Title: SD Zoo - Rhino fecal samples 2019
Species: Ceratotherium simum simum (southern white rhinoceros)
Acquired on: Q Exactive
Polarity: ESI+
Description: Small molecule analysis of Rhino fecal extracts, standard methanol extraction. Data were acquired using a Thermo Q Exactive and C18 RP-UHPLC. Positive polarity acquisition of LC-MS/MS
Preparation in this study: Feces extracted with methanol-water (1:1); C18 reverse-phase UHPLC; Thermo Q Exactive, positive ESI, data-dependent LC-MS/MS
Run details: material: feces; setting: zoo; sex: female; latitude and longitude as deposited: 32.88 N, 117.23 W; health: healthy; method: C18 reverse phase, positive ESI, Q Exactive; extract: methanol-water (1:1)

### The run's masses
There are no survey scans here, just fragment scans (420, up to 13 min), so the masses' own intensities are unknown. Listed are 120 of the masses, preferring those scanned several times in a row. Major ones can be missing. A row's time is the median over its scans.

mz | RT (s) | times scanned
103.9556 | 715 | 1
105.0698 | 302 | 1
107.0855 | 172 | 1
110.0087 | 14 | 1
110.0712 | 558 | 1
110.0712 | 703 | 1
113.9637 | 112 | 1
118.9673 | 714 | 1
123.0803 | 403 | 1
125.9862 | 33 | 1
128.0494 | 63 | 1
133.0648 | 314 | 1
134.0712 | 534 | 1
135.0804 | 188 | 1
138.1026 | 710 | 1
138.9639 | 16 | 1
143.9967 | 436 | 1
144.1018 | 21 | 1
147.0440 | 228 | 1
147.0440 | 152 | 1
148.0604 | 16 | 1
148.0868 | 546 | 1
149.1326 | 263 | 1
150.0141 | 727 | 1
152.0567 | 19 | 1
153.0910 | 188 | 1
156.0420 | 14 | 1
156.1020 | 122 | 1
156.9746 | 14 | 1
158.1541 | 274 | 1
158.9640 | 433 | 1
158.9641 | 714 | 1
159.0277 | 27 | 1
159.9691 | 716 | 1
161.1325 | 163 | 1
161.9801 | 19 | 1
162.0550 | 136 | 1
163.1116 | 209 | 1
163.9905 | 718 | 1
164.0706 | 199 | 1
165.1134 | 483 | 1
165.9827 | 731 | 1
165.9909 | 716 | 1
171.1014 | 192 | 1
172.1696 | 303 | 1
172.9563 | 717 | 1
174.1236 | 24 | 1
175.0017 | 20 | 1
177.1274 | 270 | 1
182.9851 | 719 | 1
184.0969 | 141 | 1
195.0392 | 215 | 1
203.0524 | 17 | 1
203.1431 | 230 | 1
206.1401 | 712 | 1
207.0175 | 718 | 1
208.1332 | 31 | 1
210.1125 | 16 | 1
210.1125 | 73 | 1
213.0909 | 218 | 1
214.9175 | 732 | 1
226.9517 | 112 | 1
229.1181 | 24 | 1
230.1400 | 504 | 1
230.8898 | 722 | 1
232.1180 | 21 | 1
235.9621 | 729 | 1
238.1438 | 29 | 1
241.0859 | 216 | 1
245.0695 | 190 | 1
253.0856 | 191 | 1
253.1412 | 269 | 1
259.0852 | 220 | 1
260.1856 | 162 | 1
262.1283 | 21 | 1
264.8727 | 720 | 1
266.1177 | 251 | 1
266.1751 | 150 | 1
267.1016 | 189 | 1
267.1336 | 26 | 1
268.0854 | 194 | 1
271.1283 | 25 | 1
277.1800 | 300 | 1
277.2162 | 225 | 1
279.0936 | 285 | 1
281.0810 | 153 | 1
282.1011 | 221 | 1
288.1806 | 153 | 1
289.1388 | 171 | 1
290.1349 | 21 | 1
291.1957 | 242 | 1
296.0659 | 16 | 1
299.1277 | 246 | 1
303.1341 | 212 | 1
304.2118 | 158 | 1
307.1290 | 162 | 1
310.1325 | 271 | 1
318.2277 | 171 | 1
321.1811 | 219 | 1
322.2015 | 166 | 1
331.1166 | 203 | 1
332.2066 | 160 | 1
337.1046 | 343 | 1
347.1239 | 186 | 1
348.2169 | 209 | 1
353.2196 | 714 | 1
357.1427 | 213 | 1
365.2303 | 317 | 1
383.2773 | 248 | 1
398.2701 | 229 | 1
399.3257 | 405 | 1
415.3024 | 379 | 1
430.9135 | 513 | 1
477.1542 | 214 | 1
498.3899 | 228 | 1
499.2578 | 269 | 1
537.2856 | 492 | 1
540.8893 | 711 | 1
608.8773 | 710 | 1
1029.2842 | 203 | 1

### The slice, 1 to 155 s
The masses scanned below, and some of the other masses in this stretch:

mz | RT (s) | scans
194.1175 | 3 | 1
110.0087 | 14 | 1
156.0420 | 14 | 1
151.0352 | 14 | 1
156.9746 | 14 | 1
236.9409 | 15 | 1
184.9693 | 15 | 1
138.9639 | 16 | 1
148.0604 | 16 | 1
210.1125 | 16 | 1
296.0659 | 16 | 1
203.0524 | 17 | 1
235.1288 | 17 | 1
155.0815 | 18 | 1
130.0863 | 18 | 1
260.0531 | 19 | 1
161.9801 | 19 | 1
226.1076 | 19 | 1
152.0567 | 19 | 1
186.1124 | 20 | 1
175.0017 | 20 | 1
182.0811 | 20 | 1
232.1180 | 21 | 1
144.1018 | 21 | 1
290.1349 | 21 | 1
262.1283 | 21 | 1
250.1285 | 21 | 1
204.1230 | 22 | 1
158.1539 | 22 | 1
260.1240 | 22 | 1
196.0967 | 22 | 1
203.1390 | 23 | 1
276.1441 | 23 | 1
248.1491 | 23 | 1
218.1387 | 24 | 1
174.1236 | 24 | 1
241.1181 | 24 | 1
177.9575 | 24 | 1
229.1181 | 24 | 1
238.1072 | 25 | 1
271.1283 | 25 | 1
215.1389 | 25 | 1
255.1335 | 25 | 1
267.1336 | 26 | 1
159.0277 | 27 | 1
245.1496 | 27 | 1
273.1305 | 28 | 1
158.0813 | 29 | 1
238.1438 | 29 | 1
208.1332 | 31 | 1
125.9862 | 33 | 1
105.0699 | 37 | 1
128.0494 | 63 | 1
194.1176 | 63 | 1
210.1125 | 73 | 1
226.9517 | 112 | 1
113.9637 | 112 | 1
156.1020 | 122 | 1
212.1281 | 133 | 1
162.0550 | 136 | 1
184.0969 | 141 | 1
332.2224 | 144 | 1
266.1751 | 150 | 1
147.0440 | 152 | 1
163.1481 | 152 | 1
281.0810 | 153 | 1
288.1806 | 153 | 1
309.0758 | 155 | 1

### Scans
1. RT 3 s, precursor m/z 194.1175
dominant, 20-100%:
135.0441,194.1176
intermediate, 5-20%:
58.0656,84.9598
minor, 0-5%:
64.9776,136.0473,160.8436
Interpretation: The ion is C11H16NO2+. Confidence 1.00.
Ranked candidates for C11H16NO2 [M]+: (4-carboxyphenyl)methyl-trimethylazanium, C[N+](C)(C)Cc1ccc(C(=O)O)cc1, p=0.32; (3-carboxyphenyl)methyl-trimethylazanium, C[N+](C)(C)Cc1cccc(C(=O)O)c1, p=0.05; something else, p=0.63
Peak assignments: 58.0656 C3H8N+ (C8H8O2 lost); 135.0441 C8H7O2+ (C3H9N lost); 194.1176 C11H16NO2+ precursor

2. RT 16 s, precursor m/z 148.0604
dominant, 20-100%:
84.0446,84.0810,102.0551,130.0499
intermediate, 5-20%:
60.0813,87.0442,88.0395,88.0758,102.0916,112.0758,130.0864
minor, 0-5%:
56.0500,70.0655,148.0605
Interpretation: Formula C5H9NO4, ion [M+H]+. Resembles glutamic acid (NC(CCC(=O)O)C(=O)O) but not peak for peak; possibly an isomer. Belongs to Carboxylic acids and derivatives.
Peak assignments: 56.0500 C3H6N+ (C2H4O4 lost); 84.0446 C4H6NO+ (CH2O2 + H2O lost); 102.0551 C4H8NO2+ (CH2O2 lost); 130.0499 C5H8NO3+ (H2O lost); 148.0605 C5H10NO4+ precursor

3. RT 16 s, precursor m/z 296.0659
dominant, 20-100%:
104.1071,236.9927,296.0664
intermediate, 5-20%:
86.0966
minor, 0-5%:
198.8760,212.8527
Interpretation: Glycero-3-phosphocholine, C[N+](C)(C)CCOP(=O)([O-])OCC(O)CO; C8H20NO6P, [M+K]+. No standard was run. Confidence 0.95. Class: Glycerophospholipids.
Ranked candidates for C8H20NO6P [M+K]+: Glycero-3-phosphocholine, C[N+](C)(C)CCOP(=O)([O-])OCC(O)CO, p=0.95; something else, p=0.05
Peak assignments: 86.0966 C5H12N+; 104.1071 C5H14NO+ choline; 236.9927 C5H11KO6P+ (piece *CCOP(=O)([O-])OCC(O)CO); 296.0664 C8H20KNO6P+ precursor

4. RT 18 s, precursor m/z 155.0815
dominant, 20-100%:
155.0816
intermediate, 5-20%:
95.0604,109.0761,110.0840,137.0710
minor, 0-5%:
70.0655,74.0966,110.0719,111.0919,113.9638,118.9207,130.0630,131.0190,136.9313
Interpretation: Likely formula C7H10N2O2 ([M+H]+, ion C7H11N2O2+). Confidence 0.94.
Ranked candidates for C7H10N2O2 [M+H]+: 3-(1-methylimidazol-4-yl)propanoic acid, Cn1cnc(CCC(=O)O)c1, p=0.10; something else, p=0.90
Peak assignments: 70.0655 C4H8N+ (C3H3NO2 lost); 95.0604 C5H7N2+ (C2H4O2 lost); 109.0761 C6H9N2+ (CH2O2 lost); 111.0919 C6H11N2+ (CO2 lost); 137.0710 C7H9N2O+ (H2O lost); 155.0816 C7H11N2O2+ precursor

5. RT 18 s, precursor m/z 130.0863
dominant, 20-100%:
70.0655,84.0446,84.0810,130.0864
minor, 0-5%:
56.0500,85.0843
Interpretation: The ion is C6H12NO2+. Confidence 1.00. Class: Carboxylic acids and derivatives.
Peak assignments: 70.0655 C4H8N+ (C2H4O2 lost); 84.0446 C4H6NO+ (C2H6O lost); 84.0810 C5H10N+ (CH2O2 lost); 130.0864 C6H12NO2+ precursor

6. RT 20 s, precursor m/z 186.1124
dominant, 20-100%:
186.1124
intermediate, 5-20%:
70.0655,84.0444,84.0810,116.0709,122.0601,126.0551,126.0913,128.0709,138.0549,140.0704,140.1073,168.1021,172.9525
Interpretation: The ion is C9H16NO3+. Confidence 1.00.
Peak assignments: 70.0655 C4H8N+ (C5H8O3 lost); 84.0444 C4H6NO+ (C5H10O2 lost); 84.0810 C5H10N+ (C4H6O3 lost); 116.0709 C5H10NO2+ (C4H6O lost); 122.0601 C7H8NO+; 126.0551 C6H8NO2+ (C3H8O lost); 126.0913 C7H12NO+ (C2H4O2 lost); 128.0709 C6H10NO2+ (C3H6O lost); 138.0549 C7H8NO2+; 140.0704 C7H10NO2+ (C2H6O lost); 140.1073 C8H14NO+ (CH2O2 lost); 168.1021 C9H14NO2+ (H2O lost); 186.1124 C9H16NO3+ precursor

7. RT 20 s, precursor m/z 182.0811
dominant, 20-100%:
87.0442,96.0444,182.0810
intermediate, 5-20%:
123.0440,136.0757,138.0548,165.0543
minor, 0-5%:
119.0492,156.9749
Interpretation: The ion is C9H12NO3+. Confidence 1.00.
Ranked candidates for C9H11NO3 [M+H]+: 4-(4-oxo-1-pyridinyl)butanoic acid, O=C(O)CCCn1ccc(=O)cc1, p=0.06; 4-(2-oxo-1-pyridinyl)butanoic acid, O=C(O)CCCn1ccccc1=O, p=0.04; O=C([O-])CCC[n+]1cccc(O)c1 (in silico), p=0.04; something else, p=0.86
Peak assignments: 87.0442 C4H7O2+ (C5H5NO lost); 96.0444 C5H6NO+ (C4H6O2 lost); 123.0440 C7H7O2+ (C2H5NO lost); 136.0757 C8H10NO+ (CH2O2 lost); 138.0548 C7H8NO2+ (C2H4O lost); 165.0543 C9H9O3+ (NH3 lost); 182.0810 C9H12NO3+ precursor

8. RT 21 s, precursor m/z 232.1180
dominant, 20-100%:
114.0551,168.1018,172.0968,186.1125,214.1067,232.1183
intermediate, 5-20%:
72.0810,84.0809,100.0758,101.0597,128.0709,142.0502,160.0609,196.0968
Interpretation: The ion is C10H18NO5+. Confidence 0.99. Class: Carboxylic acids and derivatives.
Peak assignments: 72.0810 C4H10N+ (C6H8O5 lost); 84.0809 C5H10N+ (C5H8O5 lost); 100.0758 C5H10NO+ (C5H8O4 lost); 101.0597 C5H9O2+ (C5H9NO3 lost); 114.0551 C5H8NO2+ (C5H10O3 lost); 128.0709 C6H10NO2+ (C4H8O3 lost); 142.0502 C6H8NO3+ (C4H10O2 lost); 160.0609 C6H10NO4+ (C4H8O lost); 168.1018 C9H14NO2+ (CH2O2 + H2O lost); 172.0968 C8H14NO3+ (C2H4O2 lost); 186.1125 C9H16NO3+ (CH2O2 lost); 196.0968 C10H14NO3+ (2 H2O lost); 214.1067 C10H16NO4+ (H2O lost); 232.1183 C10H18NO5+ precursor

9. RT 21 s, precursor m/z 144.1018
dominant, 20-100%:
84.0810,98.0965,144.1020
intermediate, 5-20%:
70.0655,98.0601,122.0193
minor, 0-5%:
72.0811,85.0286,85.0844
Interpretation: The ion is C7H14NO2+. Confidence 1.00.
Peak assignments: 70.0655 C4H8N+ (C3H6O2 lost); 72.0811 C4H10N+ (C3H4O2 lost); 84.0810 C5H10N+ (C2H4O2 lost); 98.0601 C5H8NO+ (C2H6O lost); 98.0965 C6H12N+ (CH2O2 lost); 144.1020 C7H14NO2+ precursor

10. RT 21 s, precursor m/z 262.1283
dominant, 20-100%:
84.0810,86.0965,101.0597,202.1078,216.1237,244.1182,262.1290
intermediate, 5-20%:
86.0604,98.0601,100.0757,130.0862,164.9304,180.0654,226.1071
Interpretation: Likely formula C11H19NO6 ([M+H]+, ion C11H20NO6+). Confidence 0.75.
Peak assignments: 84.0810 C5H10N+ (C6H10O6 lost); 86.0604 C4H8NO+ (C7H12O5 lost); 86.0965 C5H12N+ (C6H8O6 lost); 98.0601 C5H8NO+ (C6H12O5 lost); 100.0757 C5H10NO+ (C6H10O5 lost); 101.0597 C5H9O2+ (C6H11NO4 lost); 130.0862 C6H12NO2+ (C5H8O4 lost); 180.0654 C9H10NO3+; 202.1078 C9H16NO4+ (C2H4O2 lost); 216.1237 C10H18NO4+ (CH2O2 lost); 226.1071 C11H16NO4+ (2 H2O lost); 244.1182 C11H18NO5+ (H2O lost); 262.1290 C11H20NO6+ precursor

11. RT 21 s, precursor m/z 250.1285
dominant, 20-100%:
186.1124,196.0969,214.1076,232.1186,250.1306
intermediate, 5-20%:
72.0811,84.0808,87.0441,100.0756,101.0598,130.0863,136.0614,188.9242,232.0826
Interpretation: Likely formula C10H19NO6 ([M+H]+, ion C10H20NO6+). Confidence 0.89.
Ranked candidates for C10H19NO6 [M+H]+: CC(C)C(NCC1(O)OCC(O)C1O)C(=O)O (in silico), p=0.12; CC(C)C(NCC(=O)C(O)C(O)CO)C(=O)O, p=0.08; something else, p=0.80
Peak assignments: 72.0811 C4H10N+ (C6H10O6 lost); 84.0808 C5H10N+ (C5H10O6 lost); 87.0441 C4H7O2+ (C6H13NO4 lost); 100.0756 C5H10NO+ (C5H10O5 lost); 101.0598 C5H9O2+ (C5H11NO4 lost); 130.0863 C6H12NO2+ (C4H8O4 lost); 136.0614 C4H10NO4+ (C6H10O2 lost); 186.1124 C9H16NO3+ (CH2O2 + H2O lost); 196.0969 C10H14NO3+ (3 H2O lost); 214.1076 C10H16NO4+ (2 H2O lost); 232.1186 C10H18NO5+ (H2O lost); 250.1306 C10H20NO6+ precursor

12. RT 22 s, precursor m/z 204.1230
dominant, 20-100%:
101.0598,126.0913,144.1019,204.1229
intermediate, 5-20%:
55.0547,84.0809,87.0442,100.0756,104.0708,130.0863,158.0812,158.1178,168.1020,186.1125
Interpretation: The ion is C9H18NO4+. Confidence 1.00.
Peak assignments: 55.0547 C4H7+ (C5H11NO4 lost); 84.0809 C5H10N+ (C4H8O4 lost); 87.0442 C4H7O2+ (C5H11NO2 lost); 100.0756 C5H10NO+ (C4H8O3 lost); 101.0598 C5H9O2+ (C4H9NO2 lost); 104.0708 C4H10NO2+ (C5H8O2 lost); 126.0913 C7H12NO+ (C2H6O3 lost); 130.0863 C6H12NO2+ (C3H6O2 lost); 144.1019 C7H14NO2+ (C2H4O2 lost); 158.0812 C7H12NO3+ (C2H6O lost); 158.1178 C8H16NO2+ (CH2O2 lost); 168.1020 C9H14NO2+ (2 H2O lost); 186.1125 C9H16NO3+ (H2O lost); 204.1229 C9H18NO4+ precursor

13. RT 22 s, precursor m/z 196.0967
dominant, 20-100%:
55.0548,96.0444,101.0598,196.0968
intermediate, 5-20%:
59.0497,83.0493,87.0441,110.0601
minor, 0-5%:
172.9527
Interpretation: The ion is C10H14NO3+. Confidence 0.99.
Peak assignments: 55.0548 C4H7+ (C6H7NO3 lost); 59.0497 C3H7O+ (C7H7NO2 lost); 83.0493 C5H7O+ (C5H7NO2 lost); 87.0441 C4H7O2+ (C6H7NO lost); 96.0444 C5H6NO+ (C5H8O2 lost); 101.0598 C5H9O2+ (C5H5NO lost); 110.0601 C6H8NO+ (C4H6O2 lost); 196.0968 C10H14NO3+ precursor

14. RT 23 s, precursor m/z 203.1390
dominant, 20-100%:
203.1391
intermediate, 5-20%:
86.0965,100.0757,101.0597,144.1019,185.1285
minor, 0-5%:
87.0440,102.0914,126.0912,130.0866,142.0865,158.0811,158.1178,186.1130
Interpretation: The ion is C9H19N2O3+. Confidence 0.99.
Peak assignments: 86.0965 C5H12N+ (C4H7NO3 lost); 87.0440 C4H7O2+ (C5H12N2O lost); 100.0757 C5H10NO+ (C4H9NO2 lost); 101.0597 C5H9O2+ (C4H10N2O lost); 102.0914 C5H12NO+ (C4H7NO2 lost); 126.0912 C7H12NO+ (C2H7NO2 lost); 130.0866 C6H12NO2+ (C3H7NO lost); 142.0865 C7H12NO2+ (C2H7NO lost); 144.1019 C7H14NO2+ (C2H5NO lost); 158.0811 C7H12NO3+ (C2H7N lost); 158.1178 C8H16NO2+ (CH3NO lost); 185.1285 C9H17N2O2+ (H2O lost); 186.1130 C9H16NO3+ (NH3 lost); 203.1391 C9H19N2O3+ precursor

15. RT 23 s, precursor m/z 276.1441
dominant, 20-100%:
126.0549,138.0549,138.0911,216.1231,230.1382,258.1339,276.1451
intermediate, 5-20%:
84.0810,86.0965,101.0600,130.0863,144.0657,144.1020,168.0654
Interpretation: The ion is C12H22NO6+. Confidence 1.00.
Ranked candidates for C12H23NO7 [M+H-H2O]+: CC(C)CC(NC(C=O)C(O)C(O)C(O)CO)C(=O)O, p=0.24; CC(C)CC(NCC(=O)C(O)C(O)C(O)CO)C(=O)O, p=0.06; something else, p=0.70
Peak assignments: 84.0810 C5H10N+ (C7H12O6 lost); 86.0965 C5H12N+ (C7H10O6 lost); 101.0600 C5H9O2+ (C7H13NO4 lost); 126.0549 C6H8NO2+ (C6H14O4 lost); 130.0863 C6H12NO2+ (C6H10O4 lost); 138.0549 C7H8NO2+; 138.0911 C8H12NO+ (C4H10O5 lost); 144.0657 C6H10NO3+ (C6H12O3 lost); 144.1020 C7H14NO2+ (C5H8O4 lost); 216.1231 C10H18NO4+ (C2H4O2 lost); 230.1382 C11H20NO4+ (CH2O2 lost); 258.1339 C12H20NO5+ (H2O lost); 276.1451 C12H22NO6+ precursor

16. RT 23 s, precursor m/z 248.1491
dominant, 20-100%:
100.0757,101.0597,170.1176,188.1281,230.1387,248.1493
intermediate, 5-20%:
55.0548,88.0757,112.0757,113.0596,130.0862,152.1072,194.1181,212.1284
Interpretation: Likely formula C11H21NO5 ([M+H]+, ion C11H22NO5+). Confidence 0.99.
Peak assignments: 55.0548 C4H7+ (C7H15NO5 lost); 88.0757 C4H10NO+ (C7H12O4 lost); 100.0757 C5H10NO+ (C6H12O4 lost); 101.0597 C5H9O2+ (C6H13NO3 lost); 112.0757 C6H10NO+ (C5H12O4 lost); 113.0596 C6H9O2+ (C5H13NO3 lost); 130.0862 C6H12NO2+ (C5H10O3 lost); 152.1072 C9H14NO+; 170.1176 C9H16NO2+ (C2H6O3 lost); 188.1281 C9H18NO3+ (C2H4O2 lost); 194.1181 C11H16NO2+ (3 H2O lost); 212.1284 C11H18NO3+ (2 H2O lost); 230.1387 C11H20NO4+ (H2O lost); 248.1493 C11H22NO5+ precursor

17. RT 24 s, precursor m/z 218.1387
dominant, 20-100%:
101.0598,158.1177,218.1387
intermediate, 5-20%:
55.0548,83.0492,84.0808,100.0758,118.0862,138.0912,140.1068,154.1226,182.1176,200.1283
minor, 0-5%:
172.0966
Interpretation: The ion is C10H20NO4+. Confidence 1.00.
Peak assignments: 55.0548 C4H7+ (C6H13NO4 lost); 83.0492 C5H7O+ (C5H13NO3 lost); 84.0808 C5H10N+ (C5H10O4 lost); 100.0758 C5H10NO+ (C5H10O3 lost); 101.0598 C5H9O2+ (C5H11NO2 lost); 118.0862 C5H12NO2+ (C5H8O2 lost); 138.0912 C8H12NO+; 140.1068 C8H14NO+ (C2H6O3 lost); 154.1226 C9H16NO+ (CH2O2 + H2O lost); 158.1177 C8H16NO2+ (C2H4O2 lost); 172.0966 C8H14NO3+ (C2H6O lost); 182.1176 C10H16NO2+ (2 H2O lost); 200.1283 C10H18NO3+ (H2O lost); 218.1387 C10H20NO4+ precursor

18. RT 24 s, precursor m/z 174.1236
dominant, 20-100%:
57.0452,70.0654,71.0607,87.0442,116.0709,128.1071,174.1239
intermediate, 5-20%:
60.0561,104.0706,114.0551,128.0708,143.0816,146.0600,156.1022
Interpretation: Likely formula C7H15N3O2 ([M+H]+, ion C7H16N3O2+). Confidence 0.91. Class: Carboxylic acids and derivatives.
Ranked candidates for C7H15N3O2 [M+H]+: CN=C(NC)NCCCC(=O)O (in silico), p=0.21; something else, p=0.79
Peak assignments: 57.0452 C2H5N2+ (C5H11NO2 lost); 70.0654 C4H8N+ (C3H8N2O2 lost); 71.0607 C3H7N2+ (C4H9NO2 lost); 87.0442 C4H7O2+ (C3H9N3 lost); 104.0706 C4H10NO2+ (C3H6N2 lost); 114.0551 C5H8NO2+ (C2H8N2 lost); 116.0709 C5H10NO2+ (C2H6N2 lost); 128.0708 C6H10NO2+ (CH6N2 lost); 143.0816 C6H11N2O2+ (CH5N lost); 174.1239 C7H16N3O2+ precursor

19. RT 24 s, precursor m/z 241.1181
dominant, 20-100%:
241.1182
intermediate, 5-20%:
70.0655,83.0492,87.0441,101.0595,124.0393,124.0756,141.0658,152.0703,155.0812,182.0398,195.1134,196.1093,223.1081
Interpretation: The ion is C11H17N2O4+. Confidence 0.97.
Peak assignments: 70.0655 C4H8N+ (C7H9NO4 lost); 83.0492 C5H7O+ (C6H10N2O3 lost); 87.0441 C4H7O2+ (C7H10N2O2 lost); 101.0595 C5H9O2+ (C6H8N2O2 lost); 124.0393 C6H6NO2+ (C5H11NO2 lost); 124.0756 C7H10NO+ (C4H7NO3 lost); 141.0658 C6H9N2O2+ (C5H8O2 lost); 152.0703 C8H10NO2+ (C3H7NO2 lost); 155.0812 C7H11N2O2+ (C4H6O2 lost); 195.1134 C10H15N2O2+ (CH2O2 lost); 223.1081 C11H15N2O3+ (H2O lost); 241.1182 C11H17N2O4+ precursor

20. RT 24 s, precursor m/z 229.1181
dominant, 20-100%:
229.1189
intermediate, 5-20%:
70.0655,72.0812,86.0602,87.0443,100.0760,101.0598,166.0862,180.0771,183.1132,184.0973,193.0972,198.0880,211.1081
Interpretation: Best ion formula, uncertain: C10H17N2O4+. Confidence 0.66.
Peak assignments: 70.0655 C4H8N+ (C6H9NO4 lost); 72.0812 C4H10N+ (C6H7NO4 lost); 86.0602 C4H8NO+ (C6H9NO3 lost); 87.0443 C4H7O2+ (C6H10N2O2 lost); 100.0760 C5H10NO+ (C5H7NO3 lost); 101.0598 C5H9O2+ (C5H8N2O2 lost); 166.0862 C9H12NO2+ (CH5NO2 lost); 183.1132 C9H15N2O2+ (CH2O2 lost); 184.0973 C9H14NO3+ (CH3NO lost); 193.0972 C10H13N2O2+ (2 H2O lost); 211.1081 C10H15N2O3+ (H2O lost); 229.1189 C10H17N2O4+ precursor

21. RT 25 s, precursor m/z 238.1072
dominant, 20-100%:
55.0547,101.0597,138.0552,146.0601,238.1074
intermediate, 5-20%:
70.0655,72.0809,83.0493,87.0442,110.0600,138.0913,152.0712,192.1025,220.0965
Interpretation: Likely formula C12H15NO4 ([M+H]+, ion C12H16NO4+). Confidence 0.82.
Peak assignments: 55.0547 C4H7+ (C8H9NO4 lost); 70.0655 C4H8N+ (C8H8O4 lost); 72.0809 C4H10N+ (C8H6O4 lost); 83.0493 C5H7O+ (C7H9NO3 lost); 87.0442 C4H7O2+ (C8H9NO2 lost); 101.0597 C5H9O2+ (C7H7NO2 lost); 110.0600 C6H8NO+ (C6H8O3 lost); 138.0552 C7H8NO2+ (C5H8O2 lost); 138.0913 C8H12NO+ (C4H4O3 lost); 146.0601 C9H8NO+ (C3H8O3 lost); 152.0712 C8H10NO2+ (C4H6O2 lost); 192.1025 C11H14NO2+ (CH2O2 lost); 220.0965 C12H14NO3+ (H2O lost); 238.1074 C12H16NO4+ precursor

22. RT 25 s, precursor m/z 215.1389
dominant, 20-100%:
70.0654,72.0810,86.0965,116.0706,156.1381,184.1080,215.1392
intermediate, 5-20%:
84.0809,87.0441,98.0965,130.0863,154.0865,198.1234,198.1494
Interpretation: Likely formula C10H18N2O3 ([M+H]+, ion C10H19N2O3+). Confidence 0.97. Class: Carboxylic acids and derivatives.
Ranked candidates for C10H18N2O3 [M+H]+: Valylproline, CC(C)C(N)C(=O)N1CCCC1C(=O)O, p=0.16; something else, p=0.84
Peak assignments: 70.0654 C4H8N+ (C6H11NO3 lost); 72.0810 C4H10N+ (C6H9NO3 lost); 84.0809 C5H10N+ (C5H9NO3 lost); 86.0965 C5H12N+ (C5H7NO3 lost); 87.0441 C4H7O2+ (C6H12N2O lost); 98.0965 C6H12N+ (C4H7NO3 lost); 116.0706 C5H10NO2+ (C5H9NO lost); 130.0863 C6H12NO2+ (C4H7NO lost); 154.0865 C8H12NO2+ (C2H7NO lost); 156.1381 C9H18NO+ (CHNO2 lost); 215.1392 C10H19N2O3+ precursor

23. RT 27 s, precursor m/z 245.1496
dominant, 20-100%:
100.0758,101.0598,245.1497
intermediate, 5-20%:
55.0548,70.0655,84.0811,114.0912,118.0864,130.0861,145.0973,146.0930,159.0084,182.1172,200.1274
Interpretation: The ion is C11H21N2O4+. Confidence 1.00. Class: Carboxylic acids and derivatives.
Peak assignments: 55.0548 C4H7+ (C7H14N2O4 lost); 70.0655 C4H8N+ (C7H13NO4 lost); 84.0811 C5H10N+ (C6H11NO4 lost); 100.0758 C5H10NO+ (C6H11NO3 lost); 101.0598 C5H9O2+ (C6H12N2O2 lost); 114.0912 C6H12NO+ (C5H9NO3 lost); 118.0864 C5H12NO2+ (C6H9NO2 lost); 130.0861 C6H12NO2+ (C5H9NO2 lost); 145.0973 C6H13N2O2+ (C5H8O2 lost); 182.1172 C10H16NO2+ (CH5NO2 lost); 200.1274 C10H18NO3+ (CH3NO lost); 245.1497 C11H21N2O4+ precursor

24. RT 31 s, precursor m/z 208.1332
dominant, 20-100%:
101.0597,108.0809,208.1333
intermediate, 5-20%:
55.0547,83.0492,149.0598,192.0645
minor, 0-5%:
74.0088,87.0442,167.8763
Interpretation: The ion is C12H18NO2+. Confidence 1.00.
Peak assignments: 55.0547 C4H7+ (C8H11NO2 lost); 83.0492 C5H7O+ (C7H11NO lost); 87.0442 C4H7O2+ (C8H11N lost); 101.0597 C5H9O2+ (C7H9N lost); 108.0809 C7H10N+ (C5H8O2 lost); 149.0598 C9H9O2+ (C3H9N lost); 208.1333 C12H18NO2+ precursor

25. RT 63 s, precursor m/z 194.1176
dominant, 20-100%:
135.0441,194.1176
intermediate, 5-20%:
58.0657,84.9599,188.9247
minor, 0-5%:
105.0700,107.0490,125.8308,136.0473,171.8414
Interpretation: The ion is C11H16NO2+. Confidence 1.00.
Ranked candidates for C11H16NO2 [M]+: (4-carboxyphenyl)methyl-trimethylazanium, C[N+](C)(C)Cc1ccc(C(=O)O)cc1, p=0.32; (3-carboxyphenyl)methyl-trimethylazanium, C[N+](C)(C)Cc1cccc(C(=O)O)c1, p=0.05; something else, p=0.63
Peak assignments: 58.0657 C3H8N+ (C8H8O2 lost); 107.0490 C7H7O+ (C4H9NO lost); 135.0441 C8H7O2+ (C3H9N lost); 194.1176 C11H16NO2+ precursor

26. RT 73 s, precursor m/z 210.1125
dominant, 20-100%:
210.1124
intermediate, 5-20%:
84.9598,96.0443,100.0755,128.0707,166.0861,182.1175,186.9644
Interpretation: The ion is C11H16NO3+. Confidence 0.99.
Peak assignments: 96.0443 C5H6NO+ (C6H10O2 lost); 100.0755 C5H10NO+ (C6H6O2 lost); 128.0707 C6H10NO2+ (C5H6O lost); 166.0861 C9H12NO2+ (C2H4O lost); 182.1175 C10H16NO2+ (CO lost); 210.1124 C11H16NO3+ precursor

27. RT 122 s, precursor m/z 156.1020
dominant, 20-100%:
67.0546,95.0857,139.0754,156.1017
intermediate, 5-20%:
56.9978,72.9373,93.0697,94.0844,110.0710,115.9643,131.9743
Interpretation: The ion is C8H14NO2+. Confidence 0.99.
Peak assignments: 56.9978 C2HO2+ (C6H13N lost); 67.0546 C5H7+ (C3H7NO2 lost); 93.0697 C7H9+ (CH5NO2 lost); 95.0857 C7H11+ (CH3NO2 lost); 139.0754 C8H11O2+ (NH3 lost); 156.1017 C8H14NO2+ precursor

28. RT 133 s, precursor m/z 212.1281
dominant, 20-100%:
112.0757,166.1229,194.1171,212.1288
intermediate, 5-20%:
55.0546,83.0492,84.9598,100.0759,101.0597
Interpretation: The ion is C11H18NO3+. Confidence 1.00.
Peak assignments: 55.0546 C4H7+ (C7H11NO3 lost); 83.0492 C5H7O+ (C6H11NO2 lost); 100.0759 C5H10NO+ (C6H8O2 lost); 101.0597 C5H9O2+ (C6H9NO lost); 112.0757 C6H10NO+ (C5H8O2 lost); 166.1229 C10H16NO+ (CH2O2 lost); 194.1171 C11H16NO2+ (H2O lost); 212.1288 C11H18NO3+ precursor

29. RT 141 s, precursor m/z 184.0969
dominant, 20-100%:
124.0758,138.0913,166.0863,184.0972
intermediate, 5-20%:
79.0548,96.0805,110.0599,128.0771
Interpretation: Likely formula C9H13NO3 ([M+H]+, ion C9H14NO3+). Confidence 0.90.
Ranked candidates for C9H13NO3 [M+H]+: CC1(C)OC(=O)C2C(=O)NCCC21, p=0.07; O=C(O)CC12CCCN1C(=O)CC2 (in silico), p=0.04; something else, p=0.89
Peak assignments: 79.0548 C6H7+ (C3H7NO3 lost); 96.0805 C6H10N+ (C3H4O3 lost); 110.0599 C6H8NO+ (C3H6O2 lost); 124.0758 C7H10NO+ (C2H4O2 lost); 138.0913 C8H12NO+ (CH2O2 lost); 166.0863 C9H12NO2+ (H2O lost); 184.0972 C9H14NO3+ precursor

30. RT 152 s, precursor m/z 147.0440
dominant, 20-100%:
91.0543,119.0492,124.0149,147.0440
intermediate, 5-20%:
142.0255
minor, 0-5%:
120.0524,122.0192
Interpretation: The ion is C9H7O2+. Confidence 0.98.
Peak assignments: 91.0543 C7H7+ (C2O2 lost); 119.0492 C8H7O+ (CO lost); 147.0440 C9H7O2+ precursor

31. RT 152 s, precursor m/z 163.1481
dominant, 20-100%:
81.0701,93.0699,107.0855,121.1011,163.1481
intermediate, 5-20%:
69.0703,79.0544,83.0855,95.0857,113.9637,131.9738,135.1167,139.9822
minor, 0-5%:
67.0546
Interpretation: The ion is C12H19+. Confidence 0.99.
Peak assignments: 67.0546 C5H7+ (C7H12 lost); 69.0703 C5H9+ (C7H10 lost); 79.0544 C6H7+ (C6H12 lost); 81.0701 C6H9+ (C6H10 lost); 83.0855 C6H11+ (C6H8 lost); 93.0699 C7H9+ (C5H10 lost); 95.0857 C7H11+ (C5H8 lost); 107.0855 C8H11+ (C4H8 lost); 121.1011 C9H13+ (C3H6 lost); 135.1167 C10H15+ (C2H4 lost); 163.1481 C12H19+ precursor

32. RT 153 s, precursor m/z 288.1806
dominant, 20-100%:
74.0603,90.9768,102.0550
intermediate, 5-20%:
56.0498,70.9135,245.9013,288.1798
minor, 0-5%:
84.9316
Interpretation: Likely formula C14H25NO5 ([M+H]+, ion C14H26NO5+). Confidence 0.97.
Peak assignments: 56.0498 C3H6N+; 74.0603 C3H8NO+; 102.0550 C4H8NO2+ (C10H18O3 lost); 288.1798 C14H26NO5+ precursor

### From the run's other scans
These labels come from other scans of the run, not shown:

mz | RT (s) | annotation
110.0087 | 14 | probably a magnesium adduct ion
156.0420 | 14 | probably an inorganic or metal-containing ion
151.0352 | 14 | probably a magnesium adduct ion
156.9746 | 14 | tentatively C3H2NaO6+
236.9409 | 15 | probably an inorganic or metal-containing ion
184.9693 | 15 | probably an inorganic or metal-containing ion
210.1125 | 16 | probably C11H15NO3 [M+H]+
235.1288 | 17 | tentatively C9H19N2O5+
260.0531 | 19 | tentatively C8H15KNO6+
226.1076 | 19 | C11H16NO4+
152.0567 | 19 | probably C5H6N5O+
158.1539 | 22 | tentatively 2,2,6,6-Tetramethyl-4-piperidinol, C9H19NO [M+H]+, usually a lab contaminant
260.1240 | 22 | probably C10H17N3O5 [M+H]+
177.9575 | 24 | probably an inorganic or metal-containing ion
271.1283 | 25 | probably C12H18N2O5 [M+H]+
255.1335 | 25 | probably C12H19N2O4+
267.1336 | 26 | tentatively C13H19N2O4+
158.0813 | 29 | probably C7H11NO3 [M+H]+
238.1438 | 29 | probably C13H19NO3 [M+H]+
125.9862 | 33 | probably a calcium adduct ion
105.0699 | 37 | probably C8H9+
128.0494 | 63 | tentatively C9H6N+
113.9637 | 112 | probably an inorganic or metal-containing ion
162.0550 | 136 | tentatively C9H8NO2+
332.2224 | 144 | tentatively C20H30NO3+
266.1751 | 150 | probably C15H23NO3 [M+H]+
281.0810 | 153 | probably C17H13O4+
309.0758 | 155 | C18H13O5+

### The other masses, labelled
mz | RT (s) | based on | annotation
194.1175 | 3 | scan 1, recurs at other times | C11H16NO2+ (perhaps background, or a peak's tail)
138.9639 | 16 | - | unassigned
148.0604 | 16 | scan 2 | tentatively glutamic acid or an isomer, C5H9NO4 [M+H]+
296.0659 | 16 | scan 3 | Glycero-3-phosphocholine, C8H20NO6P [M+K]+
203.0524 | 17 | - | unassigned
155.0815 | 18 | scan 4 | probably C7H10N2O2 [M+H]+
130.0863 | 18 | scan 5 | C6H12NO2+
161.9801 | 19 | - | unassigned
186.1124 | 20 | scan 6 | C9H16NO3+
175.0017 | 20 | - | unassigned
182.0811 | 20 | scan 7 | C9H12NO3+
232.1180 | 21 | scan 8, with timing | probably [M+H-H2O]+ of the molecule that gives 250.1285 (C10H19NO6)
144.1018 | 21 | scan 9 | C7H14NO2+
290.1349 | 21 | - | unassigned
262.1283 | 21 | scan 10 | probably C11H19NO6 [M+H]+
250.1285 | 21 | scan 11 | probably C10H19NO6 [M+H]+
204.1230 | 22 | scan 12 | C9H18NO4+
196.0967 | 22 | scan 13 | C10H14NO3+
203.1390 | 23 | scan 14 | C9H19N2O3+
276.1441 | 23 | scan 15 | C12H22NO6+
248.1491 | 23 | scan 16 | probably C11H21NO5 [M+H]+
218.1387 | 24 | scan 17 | C10H20NO4+
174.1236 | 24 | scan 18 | probably C7H15N3O2 [M+H]+
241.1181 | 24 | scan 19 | C11H17N2O4+
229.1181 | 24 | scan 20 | tentatively C10H17N2O4+
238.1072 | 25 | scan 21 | probably C12H15NO4 [M+H]+
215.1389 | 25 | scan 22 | probably C10H18N2O3 [M+H]+
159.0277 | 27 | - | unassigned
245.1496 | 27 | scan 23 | C11H21N2O4+
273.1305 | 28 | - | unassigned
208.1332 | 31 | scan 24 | C12H18NO2+
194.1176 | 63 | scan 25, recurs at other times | C11H16NO2+ (perhaps background, or a peak's tail)
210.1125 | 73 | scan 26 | C11H16NO3+
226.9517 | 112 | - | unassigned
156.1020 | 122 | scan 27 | C8H14NO2+
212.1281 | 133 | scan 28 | C11H18NO3+
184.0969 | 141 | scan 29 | probably C9H13NO3 [M+H]+
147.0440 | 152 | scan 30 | C9H7O2+
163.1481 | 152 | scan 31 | C12H19+
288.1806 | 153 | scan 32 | probably C14H25NO5 [M+H]+

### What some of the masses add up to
- At 21 s, 2 masses probably come from one molecule, C10H19NO6: 250.1285 [M+H]+ and 232.1180 [M+H-H2O]+.